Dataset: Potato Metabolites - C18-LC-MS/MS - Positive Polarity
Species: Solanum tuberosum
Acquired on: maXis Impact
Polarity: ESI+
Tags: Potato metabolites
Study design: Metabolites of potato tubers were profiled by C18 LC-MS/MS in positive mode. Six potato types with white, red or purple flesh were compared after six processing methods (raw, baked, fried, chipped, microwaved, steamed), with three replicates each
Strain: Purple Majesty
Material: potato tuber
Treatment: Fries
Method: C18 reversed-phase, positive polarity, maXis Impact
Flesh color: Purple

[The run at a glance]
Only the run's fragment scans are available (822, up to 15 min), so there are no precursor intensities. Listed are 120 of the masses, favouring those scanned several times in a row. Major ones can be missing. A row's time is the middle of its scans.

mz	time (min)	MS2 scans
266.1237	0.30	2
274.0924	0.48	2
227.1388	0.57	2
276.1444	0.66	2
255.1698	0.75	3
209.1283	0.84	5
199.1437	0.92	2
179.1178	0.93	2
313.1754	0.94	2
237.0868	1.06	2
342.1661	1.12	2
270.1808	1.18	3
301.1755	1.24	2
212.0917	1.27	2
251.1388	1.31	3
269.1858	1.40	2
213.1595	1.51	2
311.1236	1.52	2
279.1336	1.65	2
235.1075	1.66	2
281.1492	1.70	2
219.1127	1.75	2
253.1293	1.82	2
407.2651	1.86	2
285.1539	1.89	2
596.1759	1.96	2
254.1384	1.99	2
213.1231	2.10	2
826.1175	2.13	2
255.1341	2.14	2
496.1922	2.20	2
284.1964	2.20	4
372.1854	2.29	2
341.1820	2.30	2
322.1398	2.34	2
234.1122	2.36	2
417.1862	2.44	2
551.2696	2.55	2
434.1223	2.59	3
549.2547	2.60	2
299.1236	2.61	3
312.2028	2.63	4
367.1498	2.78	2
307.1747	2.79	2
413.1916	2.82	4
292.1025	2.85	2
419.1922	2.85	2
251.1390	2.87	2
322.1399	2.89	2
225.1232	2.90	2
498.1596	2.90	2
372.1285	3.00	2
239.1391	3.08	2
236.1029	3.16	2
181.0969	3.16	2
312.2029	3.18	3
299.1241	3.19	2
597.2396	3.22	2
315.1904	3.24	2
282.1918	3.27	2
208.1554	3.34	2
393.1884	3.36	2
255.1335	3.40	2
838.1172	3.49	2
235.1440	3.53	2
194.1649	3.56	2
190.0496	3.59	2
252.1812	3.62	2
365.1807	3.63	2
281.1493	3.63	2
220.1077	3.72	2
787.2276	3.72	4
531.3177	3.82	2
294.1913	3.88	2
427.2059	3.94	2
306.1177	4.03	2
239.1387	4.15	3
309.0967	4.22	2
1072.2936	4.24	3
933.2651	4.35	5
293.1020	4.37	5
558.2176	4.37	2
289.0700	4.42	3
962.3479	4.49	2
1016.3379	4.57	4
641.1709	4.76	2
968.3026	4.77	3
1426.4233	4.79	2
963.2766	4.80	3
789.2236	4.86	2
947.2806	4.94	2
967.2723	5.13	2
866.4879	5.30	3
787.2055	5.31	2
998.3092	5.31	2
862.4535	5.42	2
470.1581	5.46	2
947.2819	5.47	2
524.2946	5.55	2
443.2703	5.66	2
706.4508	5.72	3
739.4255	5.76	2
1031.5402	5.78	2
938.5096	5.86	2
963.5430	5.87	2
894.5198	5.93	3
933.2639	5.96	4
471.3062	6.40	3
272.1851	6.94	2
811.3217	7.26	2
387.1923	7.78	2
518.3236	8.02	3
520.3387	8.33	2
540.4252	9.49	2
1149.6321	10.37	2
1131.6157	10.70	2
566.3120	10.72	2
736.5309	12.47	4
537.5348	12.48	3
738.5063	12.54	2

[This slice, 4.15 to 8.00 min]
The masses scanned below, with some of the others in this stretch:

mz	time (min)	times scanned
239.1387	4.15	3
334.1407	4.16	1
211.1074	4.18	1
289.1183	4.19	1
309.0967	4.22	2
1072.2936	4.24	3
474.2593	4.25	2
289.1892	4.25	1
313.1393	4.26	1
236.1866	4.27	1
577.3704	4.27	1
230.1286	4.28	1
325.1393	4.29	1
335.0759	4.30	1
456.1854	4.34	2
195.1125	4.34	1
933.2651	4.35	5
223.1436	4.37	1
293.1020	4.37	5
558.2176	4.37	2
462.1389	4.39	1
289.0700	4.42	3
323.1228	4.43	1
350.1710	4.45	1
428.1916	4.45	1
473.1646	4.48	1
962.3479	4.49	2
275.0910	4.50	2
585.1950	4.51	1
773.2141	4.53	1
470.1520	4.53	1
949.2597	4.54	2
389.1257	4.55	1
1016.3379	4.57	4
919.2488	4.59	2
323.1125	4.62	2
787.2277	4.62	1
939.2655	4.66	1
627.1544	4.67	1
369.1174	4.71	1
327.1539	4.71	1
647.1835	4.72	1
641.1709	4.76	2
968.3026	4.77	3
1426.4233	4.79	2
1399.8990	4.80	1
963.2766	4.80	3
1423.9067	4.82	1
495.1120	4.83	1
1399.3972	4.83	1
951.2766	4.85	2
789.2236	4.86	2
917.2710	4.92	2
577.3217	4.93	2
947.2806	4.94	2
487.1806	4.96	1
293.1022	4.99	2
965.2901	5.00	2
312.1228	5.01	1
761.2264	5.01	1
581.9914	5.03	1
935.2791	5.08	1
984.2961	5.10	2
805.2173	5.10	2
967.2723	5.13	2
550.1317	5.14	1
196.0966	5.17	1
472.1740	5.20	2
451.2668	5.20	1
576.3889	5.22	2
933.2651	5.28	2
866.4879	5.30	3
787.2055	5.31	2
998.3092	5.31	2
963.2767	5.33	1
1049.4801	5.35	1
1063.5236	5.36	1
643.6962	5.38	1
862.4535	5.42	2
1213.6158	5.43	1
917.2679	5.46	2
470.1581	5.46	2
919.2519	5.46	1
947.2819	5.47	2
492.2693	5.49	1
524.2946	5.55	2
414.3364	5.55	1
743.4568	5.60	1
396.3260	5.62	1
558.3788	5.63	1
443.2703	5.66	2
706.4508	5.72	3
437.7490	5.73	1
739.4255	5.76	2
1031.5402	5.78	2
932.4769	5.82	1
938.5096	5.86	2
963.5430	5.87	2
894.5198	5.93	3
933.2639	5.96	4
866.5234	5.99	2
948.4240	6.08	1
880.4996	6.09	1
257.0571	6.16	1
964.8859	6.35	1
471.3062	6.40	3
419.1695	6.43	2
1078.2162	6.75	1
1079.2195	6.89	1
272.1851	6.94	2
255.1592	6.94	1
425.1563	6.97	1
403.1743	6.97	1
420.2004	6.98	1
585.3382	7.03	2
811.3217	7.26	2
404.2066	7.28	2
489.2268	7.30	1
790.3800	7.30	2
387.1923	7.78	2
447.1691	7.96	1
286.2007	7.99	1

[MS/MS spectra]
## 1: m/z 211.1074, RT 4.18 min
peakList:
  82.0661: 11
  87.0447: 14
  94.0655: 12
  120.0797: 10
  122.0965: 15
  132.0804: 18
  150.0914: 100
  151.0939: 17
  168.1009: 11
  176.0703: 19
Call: C10H15N2O3+; most likely C10H14N2O3 as [M+H]+. No structure assigned. Confidence 0.96.
Assigned peaks: 176.0703: C10H10NO2+; 168.1009: C9H14NO2+; 150.0914: C9H12NO+; 132.0804: C9H10N+; 122.0965: C8H12N+; 120.0797: C8H10N+; 94.0655: C6H8N+; 87.0447: C4H7O2+

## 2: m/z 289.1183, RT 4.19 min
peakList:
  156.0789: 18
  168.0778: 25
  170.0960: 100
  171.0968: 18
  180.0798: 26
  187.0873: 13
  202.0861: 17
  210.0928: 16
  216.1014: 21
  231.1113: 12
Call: C15H17N2O4+; most likely C15H16N2O4 as [M+H]+. No structure assigned. Confidence 0.92.
Structure candidates for C15H16N2O4 [M+H]+, most likely first: O=C(O)CCC1NC(C(=O)O)Cc2c1[nH]c1ccccc21 49%; O=C(O)CCC1(C(=O)O)NCCc2c1[nH]c1ccccc21 9%; other 42%
Assigned peaks: 231.1113: C13H15N2O2+; 216.1014: C13H14NO2+; 202.0861: C12H12NO2+; 187.0873: C11H11N2O+; 180.0798: C13H10N+; 170.0960: C12H12N+; 168.0778: C9H12O3+•

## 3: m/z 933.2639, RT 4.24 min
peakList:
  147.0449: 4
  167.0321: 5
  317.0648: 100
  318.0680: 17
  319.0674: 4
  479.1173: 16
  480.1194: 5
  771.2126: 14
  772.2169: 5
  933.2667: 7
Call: Level 2: Petunidin-3-coumaroyl rutinoside-5-glucoside | C43H49O23 | [M]+ | C(=CC(=O)OC1C(C)OC(OCC2OC(Oc3cc4c(OC5OC(CO)C(O)C(O)C5O)cc(O)cc4[o+]c3-c3cc(O)c(O)c(OC)c3)C(O)C(O)C2O)C(O)C1O)c1ccc(O)cc1 Regioisomers cannot be ruled out by MS2. Belongs to Phenylpropanoids and polyketides / Flavonoids.
Assigned peaks: 933.2667: C43H49O23+ (precursor); 771.2126: C37H39O18+; 479.1173: C22H23O12+; 317.0648: C16H13O7+

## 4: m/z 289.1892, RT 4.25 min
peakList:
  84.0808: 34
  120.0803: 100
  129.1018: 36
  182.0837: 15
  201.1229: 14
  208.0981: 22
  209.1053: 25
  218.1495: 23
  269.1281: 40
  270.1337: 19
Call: Small ions: 120.0803 C8H10N+, 84.0808 C5H10N+. Possible markers: 120.0803 (phenylalanine immonium), 84.0808 (lysine or pipecolate immonium). Formula: undetermined. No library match.

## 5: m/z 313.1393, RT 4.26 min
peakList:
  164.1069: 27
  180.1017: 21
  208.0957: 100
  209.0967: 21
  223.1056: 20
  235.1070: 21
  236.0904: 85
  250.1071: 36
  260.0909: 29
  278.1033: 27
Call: C14H21N2O6+; most likely C14H20N2O6 as [M+H]+. No structure assigned. Confidence 0.71.
Assigned peaks: 278.1033: C14H16NO5+; 260.0909: C14H14NO4+; 250.1071: C13H16NO4+; 236.0904: C12H14NO4+; 235.1070: C12H15N2O3+; 208.0957: C11H14NO3+; 180.1017: C10H14NO2+; 164.1069: C10H14NO+

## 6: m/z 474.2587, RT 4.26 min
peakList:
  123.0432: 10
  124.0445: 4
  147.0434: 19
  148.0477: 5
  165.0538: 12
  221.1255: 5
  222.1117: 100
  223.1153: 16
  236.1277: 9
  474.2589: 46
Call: [M+H]+ of C25H35N3O6; probably Di-dihydrocaffeoyl spermidine, O=C(CCc1ccc(O)c(O)c1)NCCCCNCCCNC(=O)CCc1ccc(O)c(O)c1 or a near isomer. Confidence 0.86. Class: Phenols.
Structure candidates for C25H35N3O6 [M+H]+, most likely first: Di-dihydrocaffeoyl spermidine, O=C(CCc1ccc(O)c(O)c1)NCCCCNCCCNC(=O)CCc1ccc(O)c(O)c1 32%; NCCCCN(CCCNC(=O)CCc1ccc(O)c(O)c1)C(=O)CCc1ccc(O)c(O)c1 9%; NCCCN(CCCCNC(=O)CCc1ccc(O)c(O)c1)C(=O)CCc1ccc(O)c(O)c1 6%; other 53%
Assigned peaks: 474.2589: C25H36N3O6+ (precursor); 236.1277: C13H18NO3+; 222.1117: C12H16NO3+; 165.0538: C9H9O3+; 147.0434: C9H7O2+; 123.0432: C7H7O2+

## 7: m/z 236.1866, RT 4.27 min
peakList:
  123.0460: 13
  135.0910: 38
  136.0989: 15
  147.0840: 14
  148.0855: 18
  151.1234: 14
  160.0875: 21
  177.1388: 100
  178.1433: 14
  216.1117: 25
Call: C12H22N5+; most likely C12H21N5 as [M+H]+. No structure assigned. A better scan would help confirm this. Confidence 0.92.
Assigned peaks: 177.1388: C11H17N2+; 151.1234: C9H15N2+; 148.0855: C8H10N3+; 136.0989: C8H12N2+•; 135.0910: C8H11N2+

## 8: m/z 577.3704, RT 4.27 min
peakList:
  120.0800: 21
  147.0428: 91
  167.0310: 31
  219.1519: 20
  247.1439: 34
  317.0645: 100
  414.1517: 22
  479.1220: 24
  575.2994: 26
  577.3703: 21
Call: The ion is C29H49N6O6+. A better scan would help confirm this.

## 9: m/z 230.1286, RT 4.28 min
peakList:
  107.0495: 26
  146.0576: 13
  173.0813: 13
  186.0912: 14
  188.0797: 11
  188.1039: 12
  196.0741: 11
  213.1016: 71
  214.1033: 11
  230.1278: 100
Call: C13H16N3O+; most likely C13H15N3O as [M+H]+. No structure assigned. Confidence 0.82.
Assigned peaks: 230.1278: C13H16N3O+ (precursor); 213.1016: C13H13N2O+; 186.0912: C12H12NO+; 107.0495: C7H7O+

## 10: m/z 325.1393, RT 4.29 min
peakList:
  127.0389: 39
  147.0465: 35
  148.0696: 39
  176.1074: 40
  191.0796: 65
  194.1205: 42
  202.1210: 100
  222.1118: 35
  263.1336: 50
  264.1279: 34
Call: Ion formula probably C15H21N2O6+. A better scan would help confirm this.

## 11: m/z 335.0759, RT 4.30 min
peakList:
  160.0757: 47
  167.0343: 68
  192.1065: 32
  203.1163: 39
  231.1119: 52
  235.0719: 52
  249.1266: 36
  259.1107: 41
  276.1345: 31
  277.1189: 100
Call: Formula: undetermined. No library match.

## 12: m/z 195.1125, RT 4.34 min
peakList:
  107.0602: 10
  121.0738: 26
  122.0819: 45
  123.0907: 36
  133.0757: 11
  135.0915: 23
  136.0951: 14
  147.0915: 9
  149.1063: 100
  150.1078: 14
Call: C10H15N2O2+; most likely C10H14N2O2 as [M+H]+. No structure assigned. A better scan would help confirm this. Confidence 0.89.
Assigned peaks: 149.1063: C9H13N2+; 147.0915: C9H11N2+; 135.0915: C8H11N2+; 133.0757: C8H9N2+; 123.0907: C7H11N2+; 107.0602: C6H7N2+

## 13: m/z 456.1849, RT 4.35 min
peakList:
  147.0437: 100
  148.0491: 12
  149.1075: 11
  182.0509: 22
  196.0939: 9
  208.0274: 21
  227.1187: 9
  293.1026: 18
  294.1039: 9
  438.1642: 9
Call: Ion formula probably C21H30NO10+. A better scan would help confirm this. Confidence 0.73.
Assigned peaks: 293.1026: C15H17O6+; 147.0437: C9H7O2+

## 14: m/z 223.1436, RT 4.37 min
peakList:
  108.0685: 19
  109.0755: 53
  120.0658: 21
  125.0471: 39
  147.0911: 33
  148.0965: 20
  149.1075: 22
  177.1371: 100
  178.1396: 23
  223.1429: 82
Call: Ion formula probably C12H19N2O2+. Confidence 0.87.
Assigned peaks: 223.1429: C12H19N2O2+ (precursor); 177.1371: C11H17N2+; 149.1075: C9H13N2+; 147.0911: C9H11N2+; 125.0471: C6H7NO2+•; 109.0755: C6H9N2+; 108.0685: C6H8N2+•

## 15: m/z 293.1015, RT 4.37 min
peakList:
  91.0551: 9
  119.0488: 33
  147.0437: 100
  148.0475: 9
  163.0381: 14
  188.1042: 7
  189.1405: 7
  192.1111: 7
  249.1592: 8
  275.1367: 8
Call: C15H17O6+; most likely C15H16O6 as [M+H]+. No structure assigned. Confidence 0.78. Class: Cinnamic acids and derivatives.
Assigned peaks: 163.0381: C9H7O3+; 147.0437: C9H7O2+; 119.0488: C8H7O+; 91.0551: C7H7+

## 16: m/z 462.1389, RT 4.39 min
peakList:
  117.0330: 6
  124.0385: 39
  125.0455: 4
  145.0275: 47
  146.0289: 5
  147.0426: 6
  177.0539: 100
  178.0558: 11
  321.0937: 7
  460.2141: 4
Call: C22H24NO10+; most likely C22H23NO10 as [M+H]+. No structure assigned. Confidence 0.91. Class: Cinnamic acids and derivatives.
Structure candidates for C22H23NO10 [M+H]+, most likely first: COc1cc(C=CC(=O)OCC2OC(OC(=O)c3cccnc3)C(O)C(O)C2O)ccc1O (in silico) 10%; COc1cc(C=CC(=O)OCC2OC([n+]3cccc(C(=O)[O-])c3)C(O)C(O)C2O)ccc1O (in silico) 6%; other 84%
Assigned peaks: 177.0539: C10H9O3+; 145.0275: C9H5O2+; 124.0385: C6H6NO2+; 117.0330: C8H5O+

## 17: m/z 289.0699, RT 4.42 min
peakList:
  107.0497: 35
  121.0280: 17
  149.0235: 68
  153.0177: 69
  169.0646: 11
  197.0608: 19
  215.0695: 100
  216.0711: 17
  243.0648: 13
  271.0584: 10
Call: C15H12O6, [M+H]+: Dihydrokaempferol or an isomer (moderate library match). O1c2cc(O)cc(O)c2C(=O)C(O)C1c1ccc(O)cc1. Belongs to Phenylpropanoids and polyketides / Flavonoids.
Assigned peaks: 271.0584: C15H11O5+; 243.0648: C14H11O4+; 215.0695: C13H11O3+; 169.0646: C12H9O+; 153.0177: C7H5O4+; 149.0235: C8H5O3+; 121.0280: C7H5O2+; 107.0497: C7H7O+

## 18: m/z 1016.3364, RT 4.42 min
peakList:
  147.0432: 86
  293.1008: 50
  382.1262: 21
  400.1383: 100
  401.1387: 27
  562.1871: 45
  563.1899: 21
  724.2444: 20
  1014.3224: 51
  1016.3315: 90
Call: Ion formula probably C48H58NO23+. Confidence 0.78.
Assigned peaks: 1016.3315: C48H58NO23+ (precursor); 400.1383: C21H22NO7+; 382.1262: C21H20NO6+; 293.1008: C15H17O6+; 147.0432: C9H7O2+

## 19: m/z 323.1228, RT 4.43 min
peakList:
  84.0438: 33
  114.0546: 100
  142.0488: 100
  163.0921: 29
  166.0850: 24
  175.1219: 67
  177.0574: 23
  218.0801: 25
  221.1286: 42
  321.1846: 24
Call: Small ions: 142.0488 C6H8NO3+, 114.0546 C5H8NO2+, 84.0438 C4H6NO+. Possible markers: 84.0438 (glutamate or glutamine fragment). Formula: undetermined. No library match.

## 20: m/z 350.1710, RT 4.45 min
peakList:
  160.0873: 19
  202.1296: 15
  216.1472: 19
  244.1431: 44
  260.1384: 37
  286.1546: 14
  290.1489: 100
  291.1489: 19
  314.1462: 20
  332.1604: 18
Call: C17H24N3O5+; most likely C17H23N3O5 as [M+H]+. No structure assigned. Confidence 0.88.
Assigned peaks: 332.1604: C17H22N3O4+; 290.1489: C15H20N3O3+; 286.1546: C16H20N3O2+; 260.1384: C14H18N3O2+; 244.1431: C14H18N3O+; 160.0873: C9H10N3+

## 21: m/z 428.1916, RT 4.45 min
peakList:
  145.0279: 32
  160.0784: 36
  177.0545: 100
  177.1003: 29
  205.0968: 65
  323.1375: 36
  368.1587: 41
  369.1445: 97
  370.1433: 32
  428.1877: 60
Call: Formula: undetermined. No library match.

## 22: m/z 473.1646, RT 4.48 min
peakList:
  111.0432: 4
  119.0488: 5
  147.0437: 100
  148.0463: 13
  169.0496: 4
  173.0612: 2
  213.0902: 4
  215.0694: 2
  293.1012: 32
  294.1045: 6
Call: C21H29O12+; most likely C21H28O12 as [M+H]+. No structure assigned. Confidence 0.94.
Structure candidates for C21H28O12 [M+H]+, most likely first: CC1OC(OCC2OC(O)C(O)C(O)C2O)C(O)C(O)C1OC(=O)C=Cc1ccc(O)cc1 (in silico) 10%; CC1OC(OCC2OC(O)C(O)C(O)C2O)C(OC(=O)C=Cc2ccc(O)cc2)C(O)C1O (in silico) 5%; other 85%
Assigned peaks: 293.1012: C15H17O6+; 147.0437: C9H7O2+; 119.0488: C8H7O+; 111.0432: C6H7O2+

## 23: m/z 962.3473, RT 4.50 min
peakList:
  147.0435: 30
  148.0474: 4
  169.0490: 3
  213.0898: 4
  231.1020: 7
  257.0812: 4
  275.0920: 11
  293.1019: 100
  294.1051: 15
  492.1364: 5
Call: Elutes with scan 22, and the two masses fit one molecule, C21H28O12, as [M+H]+ there and [2M+NH4]+ here. The ion is then C42H60NO24+.
Assigned peaks: 293.1019: C15H17O6+; 275.0920: C15H15O5+; 257.0812: C15H13O4+; 231.1020: C14H15O3+; 147.0435: C9H7O2+

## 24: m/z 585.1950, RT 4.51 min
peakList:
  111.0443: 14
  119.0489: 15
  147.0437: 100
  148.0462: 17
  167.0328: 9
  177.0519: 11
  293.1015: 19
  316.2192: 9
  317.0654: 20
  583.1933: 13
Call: Ion formula probably C30H33O12+. A better scan would help confirm this. Confidence 0.71.
Assigned peaks: 317.0654: C16H13O7+; 293.1015: C15H17O6+; 167.0328: C8H7O4+; 147.0437: C9H7O2+; 119.0489: C8H7O+; 111.0443: C6H7O2+

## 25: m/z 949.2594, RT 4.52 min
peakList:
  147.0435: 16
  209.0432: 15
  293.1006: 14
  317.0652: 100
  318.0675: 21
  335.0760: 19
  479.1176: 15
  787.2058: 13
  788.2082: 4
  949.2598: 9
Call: [M]+ of C43H49O24; a weak lead is COc1cc(-c2[o+]c3cc(O)cc(OC4OC(CO)C(O)C(O)C4O)c3cc2OC2OC(COC3OC(C)C(OC(=O)C=Cc4ccc(O)c(O)c4)C(O)C3O)C(O)C(O)C2O)cc(O)c1O or something close to it. Confidence 0.53. Class: Flavonoids.
Structure candidates for C43H49O24 [M]+, most likely first: COc1cc(-c2[o+]c3cc(O)cc(OC4OC(CO)C(O)C(O)C4O)c3cc2OC2OC(COC3OC(C)C(OC(=O)C=Cc4ccc(O)c(O)c4)C(O)C3O)C(O)C(O)C2O)cc(O)c1O 38%; COc1cc(-c2[o+]c3cc(O)cc(OC4OC(CO)C(O)C(O)C4O)c3cc2OC2OC(COC3OC(C)C(O)C(O)C3O)C(O)C(OC(=O)C=Cc3ccc(O)c(O)c3)C2O)cc(O)c1O 6%; other 56%
Assigned peaks: 949.2598: C43H49O24+ (precursor); 787.2058: C37H39O19+; 479.1176: C22H23O12+; 335.0760: C16H15O8+; 317.0652: C16H13O7+; 293.1006: C15H17O6+; 209.0432: C10H9O5+; 147.0435: C9H7O2+

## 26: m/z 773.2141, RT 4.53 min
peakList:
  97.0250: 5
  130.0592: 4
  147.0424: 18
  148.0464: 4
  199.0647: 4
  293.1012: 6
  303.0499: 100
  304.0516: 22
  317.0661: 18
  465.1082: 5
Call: [M+H]+ of C33H40O21; a weak lead is CC1OC(OCC2OC(Oc3c(-c4ccc(O)c(O)c4)oc4cc(O)cc(O)c4c3=O)C(O)C(O)C2OC2OC(CO)C(O)C(O)C2O)C(O)C(O)C1O or something close to it. Confidence 0.51.
Assigned peaks: 465.1082: C14H25O17+; 317.0661: C16H13O7+; 303.0499: C15H11O7+; 293.1012: C15H17O6+

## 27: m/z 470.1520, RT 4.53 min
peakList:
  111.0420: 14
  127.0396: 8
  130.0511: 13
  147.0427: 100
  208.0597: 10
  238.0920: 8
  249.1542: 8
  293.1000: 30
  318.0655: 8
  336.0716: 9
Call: Small ions: 127.0396 C6H7O3+. Formula: undetermined. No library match.

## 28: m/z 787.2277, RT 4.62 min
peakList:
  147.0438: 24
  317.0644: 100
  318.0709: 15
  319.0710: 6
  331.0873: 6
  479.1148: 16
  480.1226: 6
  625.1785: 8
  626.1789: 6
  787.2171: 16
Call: The ion is C34H43O21+. Confidence 0.98. Class: Flavonoids.
Structure candidates, most likely first: COc1cc(-c2[o+]c3cc(O)cc(OC4OC(CO)C(O)C(O)C4O)c3cc2OC2OC(COC3OC(C)C(O)C(O)C3O)C(O)C(O)C2O)cc(O)c1O as [M]+ 19%; COc1ccc(-c2oc3cc(OC4OC(CO)C(O)C(O)C4O)cc(O)c3c(=O)c2OC2OC(COC3OC(C)C(O)C(O)C3O)C(O)C(O)C2O)cc1O as [M+H]+ 6%; COc1cc(-c2oc3cc(OC4OC(COC5OC(C)C(O)C(O)C5O)C(O)C(O)C4O)cc(O)c3c(=O)c2OC2OC(CO)C(O)C(O)C2O)ccc1O as [M+H]+ 5%; other 70%
Assigned peaks: 479.1148: C22H23O12+; 331.0873: C10H19O12+; 318.0709: C16H14O7+•; 317.0644: C16H13O7+; 147.0438: C9H7O2+

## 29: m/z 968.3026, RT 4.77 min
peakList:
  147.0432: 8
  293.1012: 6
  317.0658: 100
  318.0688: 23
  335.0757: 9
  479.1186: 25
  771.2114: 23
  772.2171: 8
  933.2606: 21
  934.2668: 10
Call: Ion formula probably C43H54NO24+. Confidence 0.54.
Assigned peaks: 933.2606: C43H49O23+; 771.2114: C37H39O18+; 479.1186: C22H23O12+; 335.0757: C16H15O8+; 317.0658: C16H13O7+; 293.1012: C15H17O6+; 147.0432: C9H7O2+

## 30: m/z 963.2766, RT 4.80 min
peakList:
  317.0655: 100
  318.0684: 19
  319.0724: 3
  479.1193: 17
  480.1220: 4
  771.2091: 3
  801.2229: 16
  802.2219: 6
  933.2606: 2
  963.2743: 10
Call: [M]+ of C44H51O24; a weak lead is COc1cc(C=CC(=O)OC2C(C)OC(OCC3OC(Oc4cc5c(OC6OC(CO)C(O)C(O)C6O)cc(O)cc5[o+]c4-c4cc(O)c(O)c(OC)c4)C(O)C(O)C3O)C(O)C2O)ccc1O or something close to it. Confidence 0.53. Class: Flavonoids.
Structure candidates for C44H51O24 [M]+, most likely first: COc1cc(C=CC(=O)OC2C(C)OC(OCC3OC(Oc4cc5c(OC6OC(CO)C(O)C(O)C6O)cc(O)cc5[o+]c4-c4cc(O)c(O)c(OC)c4)C(O)C(O)C3O)C(O)C2O)ccc1O 33%; COc1ccc(C=CC(=O)OC2C(C)OC(OCC3OC(Oc4cc5c(OC6OC(CO)C(O)C(O)C6O)cc(O)cc5[o+]c4-c4cc(O)c(O)c(OC)c4)C(O)C(O)C3O)C(O)C2O)cc1O 4%; COc1cc(C=CC(=O)OC2C(O)C(C)OC(OC3C(CO)OC(Oc4cc5c(OC6OC(CO)C(O)C(O)C6O)cc(O)cc5[o+]c4-c4cc(O)c(O)c(OC)c4)C(O)C3O)C2O)ccc1O 4%; other 59%
Assigned peaks: 963.2743: C44H51O24+ (precursor); 801.2229: C38H41O19+; 479.1193: C22H23O12+; 317.0655: C16H13O7+

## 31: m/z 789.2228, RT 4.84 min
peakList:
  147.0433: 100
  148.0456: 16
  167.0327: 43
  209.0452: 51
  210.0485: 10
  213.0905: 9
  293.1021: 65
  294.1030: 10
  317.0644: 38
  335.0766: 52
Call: C37H41O19+; most likely C37H40O19 as [M+H]+. No structure assigned. Confidence 0.97. Class: Flavonoids.
Assigned peaks: 335.0766: C16H15O8+; 317.0644: C16H13O7+; 293.1021: C15H17O6+; 213.0905: C14H13O2+; 209.0452: C10H9O5+; 167.0327: C8H7O4+; 147.0433: C9H7O2+

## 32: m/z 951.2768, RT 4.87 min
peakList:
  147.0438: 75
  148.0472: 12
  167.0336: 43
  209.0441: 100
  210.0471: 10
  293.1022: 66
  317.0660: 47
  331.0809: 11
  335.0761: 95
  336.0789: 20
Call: C43H51O24+; most likely C43H50O24 as [M+H]+. No structure assigned. Confidence 0.81. Class: Flavonoids.
Assigned peaks: 335.0761: C16H15O8+; 331.0809: C17H15O7+; 317.0660: C16H13O7+; 293.1022: C15H17O6+; 209.0441: C10H9O5+; 167.0336: C8H7O4+; 147.0438: C9H7O2+

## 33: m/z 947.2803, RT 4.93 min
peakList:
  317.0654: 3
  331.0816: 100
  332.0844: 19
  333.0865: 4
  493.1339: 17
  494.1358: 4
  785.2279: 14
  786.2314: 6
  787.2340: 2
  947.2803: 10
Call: The ion is C44H51O23+. Confidence 0.99. Class: Flavonoids.
Assigned peaks: 947.2803: C44H51O23+ (precursor); 785.2279: C38H41O18+; 493.1339: C23H25O12+; 331.0816: C17H15O7+

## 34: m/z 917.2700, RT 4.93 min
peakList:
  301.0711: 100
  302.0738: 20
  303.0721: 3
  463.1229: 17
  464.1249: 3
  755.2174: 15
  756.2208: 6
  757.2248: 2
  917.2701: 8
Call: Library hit: COc1cc(-c2[o+]c3cccc(OC4OC(CO)C(O)C(O)C4O)c3cc2OC2OC(COC3OC(C)C(OC(=O)C=Cc4ccc(O)cc4)C(O)C3O)C(O)C(O)C2O)cc(O)c1O; C43H49O22; [M]+. A positional isomer or stereoisomer could give the same spectrum.
Assigned peaks: 917.2701: C43H49O22+ (precursor); 755.2174: C37H39O17+; 463.1229: C22H23O11+; 303.0721: C12H15O9+; 301.0711: C16H13O6+

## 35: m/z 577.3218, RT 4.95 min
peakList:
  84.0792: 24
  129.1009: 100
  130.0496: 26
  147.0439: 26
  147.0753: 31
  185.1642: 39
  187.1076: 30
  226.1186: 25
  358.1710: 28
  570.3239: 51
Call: Small ions: 147.0753 C5H11N2O3+, 130.0496 C5H8NO3+. Formula: undetermined. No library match.

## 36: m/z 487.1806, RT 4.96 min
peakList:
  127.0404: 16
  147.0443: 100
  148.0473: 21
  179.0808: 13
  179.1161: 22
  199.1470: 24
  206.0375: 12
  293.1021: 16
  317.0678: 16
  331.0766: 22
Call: Formula: undetermined. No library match.

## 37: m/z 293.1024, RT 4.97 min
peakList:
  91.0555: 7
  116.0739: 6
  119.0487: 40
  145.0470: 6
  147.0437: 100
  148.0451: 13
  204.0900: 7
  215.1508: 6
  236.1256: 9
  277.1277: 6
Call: C15H17O6+; most likely C15H16O6 as [M+H]+. No structure assigned. Confidence 0.80. Class: Cinnamic acids and derivatives.
Assigned peaks: 147.0437: C9H7O2+; 119.0487: C8H7O+

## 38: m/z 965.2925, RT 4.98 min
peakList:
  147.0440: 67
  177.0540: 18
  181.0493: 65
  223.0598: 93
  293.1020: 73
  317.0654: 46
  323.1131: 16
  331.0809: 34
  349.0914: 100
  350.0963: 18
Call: C44H53O24+; most likely C44H52O24 as [M+H]+. No structure assigned. Confidence 0.87.
Assigned peaks: 349.0914: C17H17O8+; 331.0809: C17H15O7+; 323.1131: C16H19O7+; 317.0654: C16H13O7+; 293.1020: C15H17O6+; 223.0598: C11H11O5+; 181.0493: C9H9O4+; 177.0540: C10H9O3+; 147.0440: C9H7O2+

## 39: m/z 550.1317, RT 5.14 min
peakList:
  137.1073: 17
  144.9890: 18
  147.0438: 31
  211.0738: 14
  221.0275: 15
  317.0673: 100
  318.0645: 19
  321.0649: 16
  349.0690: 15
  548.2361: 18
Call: Small ions: 137.1073 C8H13N2+. Formula: undetermined. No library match.

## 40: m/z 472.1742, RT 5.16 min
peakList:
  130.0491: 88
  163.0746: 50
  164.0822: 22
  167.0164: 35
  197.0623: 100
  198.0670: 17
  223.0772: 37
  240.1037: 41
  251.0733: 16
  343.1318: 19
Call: [M+H]+ of C20H29N3O8S; a weak lead is CC(C)(C)c1cc(O)c(SCC(NC(=O)CCC(N)C(=O)O)C(=O)NCC(=O)O)cc1O or something close to it. Confidence 0.51. Class: Carboxylic acids and derivatives.
Structure candidates for C20H29N3O8S [M+H]+, most likely first: CC(C)(C)c1cc(O)c(SCC(NC(=O)CCC(N)C(=O)O)C(=O)NCC(=O)O)cc1O 12%; other 88%
Assigned peaks: 343.1318: C15H23N2O5S+; 251.0733: C13H15O3S+; 240.1037: C12H18NO2S+; 223.0772: C12H15O2S+; 197.0623: C10H13O2S+; 167.0164: C8H7O2S+; 164.0822: C8H10N3O+; 163.0746: C10H11O2+; 130.0491: C5H8NO3+

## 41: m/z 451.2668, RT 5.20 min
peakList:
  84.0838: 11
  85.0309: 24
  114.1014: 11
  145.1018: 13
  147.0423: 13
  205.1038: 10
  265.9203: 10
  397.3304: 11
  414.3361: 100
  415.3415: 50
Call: Small ions: 145.1018 C11H13+, 114.1014 C5H12N3+. Formula: undetermined. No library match.

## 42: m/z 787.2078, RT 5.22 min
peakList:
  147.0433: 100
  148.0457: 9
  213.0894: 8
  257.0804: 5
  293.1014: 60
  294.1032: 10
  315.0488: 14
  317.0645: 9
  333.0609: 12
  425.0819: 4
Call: C37H39O19+; most likely C37H38O19 as [M+H]+. No structure assigned. Confidence 0.71.
Assigned peaks: 333.0609: C16H13O8+; 317.0645: C16H13O7+; 315.0488: C16H11O7+; 293.1014: C15H17O6+; 257.0804: C15H13O4+; 213.0894: C14H13O2+; 147.0433: C9H7O2+

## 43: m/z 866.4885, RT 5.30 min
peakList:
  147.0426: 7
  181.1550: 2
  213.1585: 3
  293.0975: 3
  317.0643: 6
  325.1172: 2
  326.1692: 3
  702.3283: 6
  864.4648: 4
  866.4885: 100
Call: Formula: undetermined. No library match.

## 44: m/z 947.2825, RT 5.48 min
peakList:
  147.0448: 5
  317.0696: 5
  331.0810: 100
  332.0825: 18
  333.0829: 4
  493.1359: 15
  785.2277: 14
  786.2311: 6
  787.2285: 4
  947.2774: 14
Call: [M]+ of C44H51O23; a weak lead is Malvidin-3-(p-coumaroyl)-rutinoside-5-glucoside, COc1cc(-c2[o+]c3cc(O)cc(OC4OC(CO)C(O)C(O)C4O)c3cc2OC2OC(COC3OC(C)C(OC(=O)C=Cc4ccc(O)cc4)C(O)C3O)C(O)C(O)C2O)cc(OC)c1O or something close to it. Confidence 0.51. Class: Flavonoids.
Assigned peaks: 947.2774: C44H51O23+ (precursor); 785.2277: C38H41O18+; 331.0810: C17H15O7+; 317.0696: C9H17O12+; 147.0448: C9H7O2+

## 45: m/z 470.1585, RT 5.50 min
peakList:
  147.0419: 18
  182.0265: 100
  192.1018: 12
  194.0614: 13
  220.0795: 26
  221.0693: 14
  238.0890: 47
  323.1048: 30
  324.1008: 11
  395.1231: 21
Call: C20H28N3O8S+; most likely C20H27N3O8S as [M+H]+. No structure assigned. A better scan would help confirm this. Confidence 0.72.
Assigned peaks: 324.1008: C14H18N3O4S+; 323.1048: C15H19N2O4S+; 238.0890: C12H16NO2S+; 221.0693: C14H9N2O+; 220.0795: C12H14NOS+; 192.1018: C11H14NO2+; 182.0265: C8H8NO2S+; 147.0419: C7H5N3O+•

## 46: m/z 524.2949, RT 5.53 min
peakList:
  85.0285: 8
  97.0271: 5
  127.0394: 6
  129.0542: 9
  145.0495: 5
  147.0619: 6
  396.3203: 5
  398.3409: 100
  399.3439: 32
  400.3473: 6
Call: Small ions: 127.0394 C6H7O3+, 85.0285 C4H5O2+. Tentative formulas, best first: C28H47NO4PS+, score 0.09. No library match.

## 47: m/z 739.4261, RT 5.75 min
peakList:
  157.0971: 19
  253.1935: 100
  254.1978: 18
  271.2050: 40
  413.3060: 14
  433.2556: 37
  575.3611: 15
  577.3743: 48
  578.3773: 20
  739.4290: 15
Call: [M+H-H2O]+ of C39H64O14; a weak lead is CC(CCC1(O)OC2CC3C4CC=C5CC(OC6OC(CO)C(O)C(O)C6O)CCC5(C)C4CCC3(C)C2C1C)COC1OC(CO)C(O)C(O)C1O or something close to it. Confidence 0.51. Class: Steroids and steroid derivatives.
Structure candidates, most likely first: CC(CCC1(O)OC2CC3C4CC=C5CC(OC6OC(CO)C(O)C(O)C6O)CCC5(C)C4CCC3(C)C2C1C)COC1OC(CO)C(O)C(O)C1O as [M+H-H2O]+ 12%; Funkioside C, CC1CCC2(OC1)OC1CC3C4CC=C5CC(OC6OC(CO)C(OC7OC(CO)C(O)C(O)C7O)C(O)C6O)CCC5(C)C4CCC3(C)C1C2C as [M+H]+ 12%; Melongoside F, CC1CCC2(OC1)OC1CC3C4CC=C5CC(OC6OC(CO)C(O)C(O)C6OC6OC(CO)C(O)C(O)C6O)CCC5(C)C4CCC3(C)C1C2C as [M+H]+ 7%; CC1CCC2(OC1)OC1CC3C4CC=C5CC(OC6OC(CO)C(O)C(OC7OC(CO)C(O)C(O)C7O)C6O)CCC5(C)C4CCC3(C)C1C2C as [M+H]+ 4%; other 65%
Assigned peaks: 739.4290: C39H63O13+ (precursor); 577.3743: C33H53O8+; 575.3611: C26H55O13+; 433.2556: C25H37O6+; 413.3060: C27H41O3+; 271.2050: C19H27O+; 253.1935: C19H25+

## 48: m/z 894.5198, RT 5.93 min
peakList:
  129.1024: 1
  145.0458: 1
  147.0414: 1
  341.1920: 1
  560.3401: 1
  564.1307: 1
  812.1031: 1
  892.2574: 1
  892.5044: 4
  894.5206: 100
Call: Small ions: 129.1024 C6H13N2O+. Formula: undetermined. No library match.

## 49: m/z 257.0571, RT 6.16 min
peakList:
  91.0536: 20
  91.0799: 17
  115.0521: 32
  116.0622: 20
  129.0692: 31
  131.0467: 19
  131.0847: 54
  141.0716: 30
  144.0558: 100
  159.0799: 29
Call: Losses from the precursor: H3PO4 to 159.0799. Small ions: 131.0847 C10H11+, 129.0692 C10H9+, 91.0536 C7H7+. Possible markers: 91.0536 (benzyl or tropylium). Formula: undetermined. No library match.

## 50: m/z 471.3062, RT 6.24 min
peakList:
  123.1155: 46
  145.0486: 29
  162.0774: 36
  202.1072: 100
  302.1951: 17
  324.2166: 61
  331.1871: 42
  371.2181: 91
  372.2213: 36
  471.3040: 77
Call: Ion formula probably C24H43N2O7+. Confidence 0.78.
Assigned peaks: 471.3040: C24H43N2O7+ (precursor); 371.2181: C18H31N2O6+; 331.1871: C15H27N2O6+; 324.2166: C18H30NO4+; 302.1951: C15H28NO5+; 202.1072: C9H16NO4+; 162.0774: C9H10N2O+•; 145.0486: C6H9O4+; 123.1155: C9H15+

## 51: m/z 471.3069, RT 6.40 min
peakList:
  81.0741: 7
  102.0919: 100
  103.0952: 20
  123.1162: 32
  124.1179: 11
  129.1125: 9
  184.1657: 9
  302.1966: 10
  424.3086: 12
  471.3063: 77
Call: Ion formula probably C24H43N2O7+. A better scan would help confirm this. Confidence 0.75.
Assigned peaks: 471.3063: C24H43N2O7+ (precursor); 302.1966: C15H28NO5+; 123.1162: C9H15+; 102.0919: C5H12NO+

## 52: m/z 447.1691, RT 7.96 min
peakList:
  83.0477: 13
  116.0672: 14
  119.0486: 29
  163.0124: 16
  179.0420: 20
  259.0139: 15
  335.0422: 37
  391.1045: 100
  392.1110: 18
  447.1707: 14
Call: Losses from the precursor: C4H8 to 391.1045. Formula: undetermined. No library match.

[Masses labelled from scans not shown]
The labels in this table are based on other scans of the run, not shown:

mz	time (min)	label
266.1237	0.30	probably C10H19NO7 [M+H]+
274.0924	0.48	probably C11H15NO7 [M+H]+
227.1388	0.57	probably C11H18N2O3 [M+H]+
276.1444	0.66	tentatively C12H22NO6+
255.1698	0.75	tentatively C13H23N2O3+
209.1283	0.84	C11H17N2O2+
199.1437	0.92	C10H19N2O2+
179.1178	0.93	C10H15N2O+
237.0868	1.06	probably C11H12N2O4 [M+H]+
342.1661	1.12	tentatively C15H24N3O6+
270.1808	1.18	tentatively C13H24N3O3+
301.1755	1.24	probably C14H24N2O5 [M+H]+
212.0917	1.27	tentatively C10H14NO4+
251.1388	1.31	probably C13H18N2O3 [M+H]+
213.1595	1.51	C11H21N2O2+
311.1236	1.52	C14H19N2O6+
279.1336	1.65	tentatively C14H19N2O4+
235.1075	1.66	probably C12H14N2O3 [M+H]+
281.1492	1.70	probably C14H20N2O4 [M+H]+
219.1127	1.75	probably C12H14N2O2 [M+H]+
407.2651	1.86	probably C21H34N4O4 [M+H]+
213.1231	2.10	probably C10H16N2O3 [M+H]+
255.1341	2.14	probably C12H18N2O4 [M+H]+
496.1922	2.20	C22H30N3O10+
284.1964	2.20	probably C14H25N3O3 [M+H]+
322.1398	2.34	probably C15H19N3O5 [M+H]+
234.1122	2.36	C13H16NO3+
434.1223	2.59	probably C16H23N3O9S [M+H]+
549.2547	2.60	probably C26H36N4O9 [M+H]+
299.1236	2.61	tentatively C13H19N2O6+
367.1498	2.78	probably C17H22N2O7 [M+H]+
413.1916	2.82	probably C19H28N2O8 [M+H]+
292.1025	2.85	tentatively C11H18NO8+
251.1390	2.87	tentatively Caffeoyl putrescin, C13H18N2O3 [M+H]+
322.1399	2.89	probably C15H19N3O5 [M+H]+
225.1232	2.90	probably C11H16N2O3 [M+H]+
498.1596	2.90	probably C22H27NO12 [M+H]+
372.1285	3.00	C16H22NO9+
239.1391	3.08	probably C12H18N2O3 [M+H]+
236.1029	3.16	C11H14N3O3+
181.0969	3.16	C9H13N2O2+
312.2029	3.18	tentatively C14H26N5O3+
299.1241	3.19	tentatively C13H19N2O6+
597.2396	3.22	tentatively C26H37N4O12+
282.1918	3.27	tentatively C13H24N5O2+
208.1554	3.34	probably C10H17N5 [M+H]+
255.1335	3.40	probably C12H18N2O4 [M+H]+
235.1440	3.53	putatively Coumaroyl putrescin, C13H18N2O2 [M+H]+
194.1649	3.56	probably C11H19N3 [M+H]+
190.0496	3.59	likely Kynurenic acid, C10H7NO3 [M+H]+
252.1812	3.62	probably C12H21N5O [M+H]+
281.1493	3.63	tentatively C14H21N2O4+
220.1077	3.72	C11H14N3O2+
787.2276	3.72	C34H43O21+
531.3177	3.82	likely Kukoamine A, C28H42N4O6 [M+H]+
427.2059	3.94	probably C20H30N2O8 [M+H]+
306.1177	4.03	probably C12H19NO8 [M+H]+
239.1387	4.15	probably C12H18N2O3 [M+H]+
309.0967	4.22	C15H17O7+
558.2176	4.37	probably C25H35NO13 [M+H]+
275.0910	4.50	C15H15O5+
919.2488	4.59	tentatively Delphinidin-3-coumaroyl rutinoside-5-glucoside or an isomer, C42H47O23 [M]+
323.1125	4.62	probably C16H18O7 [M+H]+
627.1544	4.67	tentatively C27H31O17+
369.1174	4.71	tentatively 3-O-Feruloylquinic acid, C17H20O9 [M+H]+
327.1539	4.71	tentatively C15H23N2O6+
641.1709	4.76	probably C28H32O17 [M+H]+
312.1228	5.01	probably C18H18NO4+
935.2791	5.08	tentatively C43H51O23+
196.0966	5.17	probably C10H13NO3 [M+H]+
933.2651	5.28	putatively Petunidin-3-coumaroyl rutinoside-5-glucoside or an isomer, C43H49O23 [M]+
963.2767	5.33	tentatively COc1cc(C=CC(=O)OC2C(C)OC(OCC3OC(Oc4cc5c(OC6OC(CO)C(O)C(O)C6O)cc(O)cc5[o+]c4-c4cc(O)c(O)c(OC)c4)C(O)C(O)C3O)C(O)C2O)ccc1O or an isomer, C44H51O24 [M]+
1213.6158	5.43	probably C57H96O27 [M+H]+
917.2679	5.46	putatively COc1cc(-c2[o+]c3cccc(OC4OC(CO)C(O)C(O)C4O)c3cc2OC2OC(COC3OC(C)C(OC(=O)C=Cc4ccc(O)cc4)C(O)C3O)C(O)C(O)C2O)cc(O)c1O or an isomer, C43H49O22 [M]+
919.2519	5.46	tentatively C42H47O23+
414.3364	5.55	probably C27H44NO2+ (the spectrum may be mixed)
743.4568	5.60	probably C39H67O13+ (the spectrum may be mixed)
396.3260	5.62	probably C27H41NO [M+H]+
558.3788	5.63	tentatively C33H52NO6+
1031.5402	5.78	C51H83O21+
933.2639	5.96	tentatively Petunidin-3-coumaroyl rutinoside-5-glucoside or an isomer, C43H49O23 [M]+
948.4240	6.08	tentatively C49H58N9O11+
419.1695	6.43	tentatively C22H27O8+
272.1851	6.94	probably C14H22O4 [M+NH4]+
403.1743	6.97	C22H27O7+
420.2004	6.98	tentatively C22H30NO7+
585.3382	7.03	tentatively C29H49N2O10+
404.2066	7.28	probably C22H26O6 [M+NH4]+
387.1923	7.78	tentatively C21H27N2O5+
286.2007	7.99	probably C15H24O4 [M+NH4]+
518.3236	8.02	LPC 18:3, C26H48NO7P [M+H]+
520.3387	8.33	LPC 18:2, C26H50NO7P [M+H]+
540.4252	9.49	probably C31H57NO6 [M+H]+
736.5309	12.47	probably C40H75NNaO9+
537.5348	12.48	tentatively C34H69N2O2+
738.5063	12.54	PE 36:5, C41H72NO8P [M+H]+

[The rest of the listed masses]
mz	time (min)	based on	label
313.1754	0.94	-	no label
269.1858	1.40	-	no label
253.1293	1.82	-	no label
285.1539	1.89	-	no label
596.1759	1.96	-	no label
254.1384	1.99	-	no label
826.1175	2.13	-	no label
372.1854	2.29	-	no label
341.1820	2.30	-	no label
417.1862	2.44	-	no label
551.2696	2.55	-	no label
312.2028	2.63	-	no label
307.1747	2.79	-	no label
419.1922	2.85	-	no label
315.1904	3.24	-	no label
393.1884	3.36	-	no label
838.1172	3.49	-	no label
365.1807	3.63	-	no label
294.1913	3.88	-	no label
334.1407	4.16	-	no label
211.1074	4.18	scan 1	probably C10H14N2O3 [M+H]+
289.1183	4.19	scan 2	probably C15H16N2O4 [M+H]+
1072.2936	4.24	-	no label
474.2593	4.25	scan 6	likely Di-dihydrocaffeoyl spermidine or an isomer, C25H35N3O6 [M+H]+
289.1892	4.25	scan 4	no label
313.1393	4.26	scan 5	probably C14H20N2O6 [M+H]+
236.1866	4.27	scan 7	probably C12H21N5 [M+H]+
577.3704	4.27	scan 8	probably C29H49N6O6+
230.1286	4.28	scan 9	probably C13H15N3O [M+H]+
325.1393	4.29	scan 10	tentatively C15H21N2O6+
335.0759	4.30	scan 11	no label
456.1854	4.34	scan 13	tentatively C21H30NO10+
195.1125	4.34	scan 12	probably C10H14N2O2 [M+H]+
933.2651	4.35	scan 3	putatively Petunidin-3-coumaroyl rutinoside-5-glucoside or an isomer, C43H49O23 [M]+
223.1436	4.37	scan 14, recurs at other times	tentatively C12H19N2O2+ (perhaps background, or a peak's tail)
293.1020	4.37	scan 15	probably C15H16O6 [M+H]+
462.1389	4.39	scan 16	probably C22H23NO10 [M+H]+
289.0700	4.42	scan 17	tentatively Dihydrokaempferol or an isomer, C15H12O6 [M+H]+
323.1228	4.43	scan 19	no label
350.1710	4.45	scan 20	probably C17H23N3O5 [M+H]+
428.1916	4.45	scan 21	no label
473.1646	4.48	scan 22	probably C21H28O12 [M+H]+
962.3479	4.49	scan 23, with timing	probably [2M+NH4]+ of the molecule that gives 473.1646 (C21H28O12)
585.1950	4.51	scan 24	tentatively C30H33O12+
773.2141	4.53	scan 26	tentatively CC1OC(OCC2OC(Oc3c(-c4ccc(O)c(O)c4)oc4cc(O)cc(O)c4c3=O)C(O)C(O)C2OC2OC(CO)C(O)C(O)C2O)C(O)C(O)C1O or an isomer, C33H40O21 [M+H]+
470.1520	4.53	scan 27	no label
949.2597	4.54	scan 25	tentatively COc1cc(-c2[o+]c3cc(O)cc(OC4OC(CO)C(O)C(O)C4O)c3cc2OC2OC(COC3OC(C)C(OC(=O)C=Cc4ccc(O)c(O)c4)C(O)C3O)C(O)C(O)C2O)cc(O)c1O or an isomer, C43H49O24 [M]+
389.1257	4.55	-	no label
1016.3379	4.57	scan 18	tentatively C48H58NO23+
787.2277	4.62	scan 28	C34H43O21+
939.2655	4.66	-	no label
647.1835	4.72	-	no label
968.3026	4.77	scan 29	tentatively C43H54NO24+
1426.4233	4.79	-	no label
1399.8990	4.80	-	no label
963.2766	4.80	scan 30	tentatively COc1cc(C=CC(=O)OC2C(C)OC(OCC3OC(Oc4cc5c(OC6OC(CO)C(O)C(O)C6O)cc(O)cc5[o+]c4-c4cc(O)c(O)c(OC)c4)C(O)C(O)C3O)C(O)C2O)ccc1O or an isomer, C44H51O24 [M]+
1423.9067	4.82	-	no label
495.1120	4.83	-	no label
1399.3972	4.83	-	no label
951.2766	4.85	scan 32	probably C43H50O24 [M+H]+
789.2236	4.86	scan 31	probably C37H40O19 [M+H]+
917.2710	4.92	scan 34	putatively COc1cc(-c2[o+]c3cccc(OC4OC(CO)C(O)C(O)C4O)c3cc2OC2OC(COC3OC(C)C(OC(=O)C=Cc4ccc(O)cc4)C(O)C3O)C(O)C(O)C2O)cc(O)c1O or an isomer, C43H49O22 [M]+
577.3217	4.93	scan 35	no label
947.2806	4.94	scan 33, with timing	probably [M+H-H2O]+ of the molecule that gives 965.2901 (C44H52O24)
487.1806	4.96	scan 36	no label
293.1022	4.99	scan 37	probably C15H16O6 [M+H]+
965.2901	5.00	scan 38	probably C44H52O24 [M+H]+
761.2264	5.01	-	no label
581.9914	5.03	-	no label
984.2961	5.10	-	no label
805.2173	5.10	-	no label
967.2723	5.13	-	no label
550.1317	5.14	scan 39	no label
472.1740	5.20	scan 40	tentatively CC(C)(C)c1cc(O)c(SCC(NC(=O)CCC(N)C(=O)O)C(=O)NCC(=O)O)cc1O or an isomer, C20H29N3O8S [M+H]+
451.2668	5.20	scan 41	no label
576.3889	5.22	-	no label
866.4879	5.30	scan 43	no label
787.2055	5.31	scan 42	probably C37H38O19 [M+H]+
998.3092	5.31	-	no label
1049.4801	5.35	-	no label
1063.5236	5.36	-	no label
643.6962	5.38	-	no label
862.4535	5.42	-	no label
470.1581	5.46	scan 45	probably C20H27N3O8S [M+H]+
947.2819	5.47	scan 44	tentatively Malvidin-3-(p-coumaroyl)-rutinoside-5-glucoside or an isomer, C44H51O23 [M]+
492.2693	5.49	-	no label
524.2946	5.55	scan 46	no label
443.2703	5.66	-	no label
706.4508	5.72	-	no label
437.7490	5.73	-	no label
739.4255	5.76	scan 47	tentatively CC(CCC1(O)OC2CC3C4CC=C5CC(OC6OC(CO)C(O)C(O)C6O)CCC5(C)C4CCC3(C)C2C1C)COC1OC(CO)C(O)C(O)C1O or an isomer, C39H64O14 [M+H-H2O]+
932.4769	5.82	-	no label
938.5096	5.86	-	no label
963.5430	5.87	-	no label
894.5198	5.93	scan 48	no label
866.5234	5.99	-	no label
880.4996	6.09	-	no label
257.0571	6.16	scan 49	no label
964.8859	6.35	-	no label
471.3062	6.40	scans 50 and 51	tentatively C24H43N2O7+
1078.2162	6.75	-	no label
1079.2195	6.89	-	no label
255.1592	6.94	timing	probably [M+H]+ of the molecule that gives 272.1851 (C14H22O4)
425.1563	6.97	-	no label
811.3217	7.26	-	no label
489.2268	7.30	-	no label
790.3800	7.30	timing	probably [2M+NH4]+ of the molecule that gives 404.2066 (C22H26O6)
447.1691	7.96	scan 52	no label
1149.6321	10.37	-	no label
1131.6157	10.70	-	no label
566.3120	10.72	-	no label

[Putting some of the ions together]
- At 4.48 min, 2 masses probably come from one molecule, C21H28O12: 473.1646 [M+H]+ and 962.3479 [2M+NH4]+.
- At 5.00 min, 2 masses probably come from one molecule, C44H52O24: 965.2901 [M+H]+ and 947.2806 [M+H-H2O]+.
- At 6.94 min, 2 masses probably come from one molecule, C14H22O4: 272.1851 [M+NH4]+ and 255.1592 [M+H]+.
- At 7.28 min, 2 masses probably come from one molecule, C22H26O6: 404.2066 [M+NH4]+ and 790.3800 [2M+NH4]+.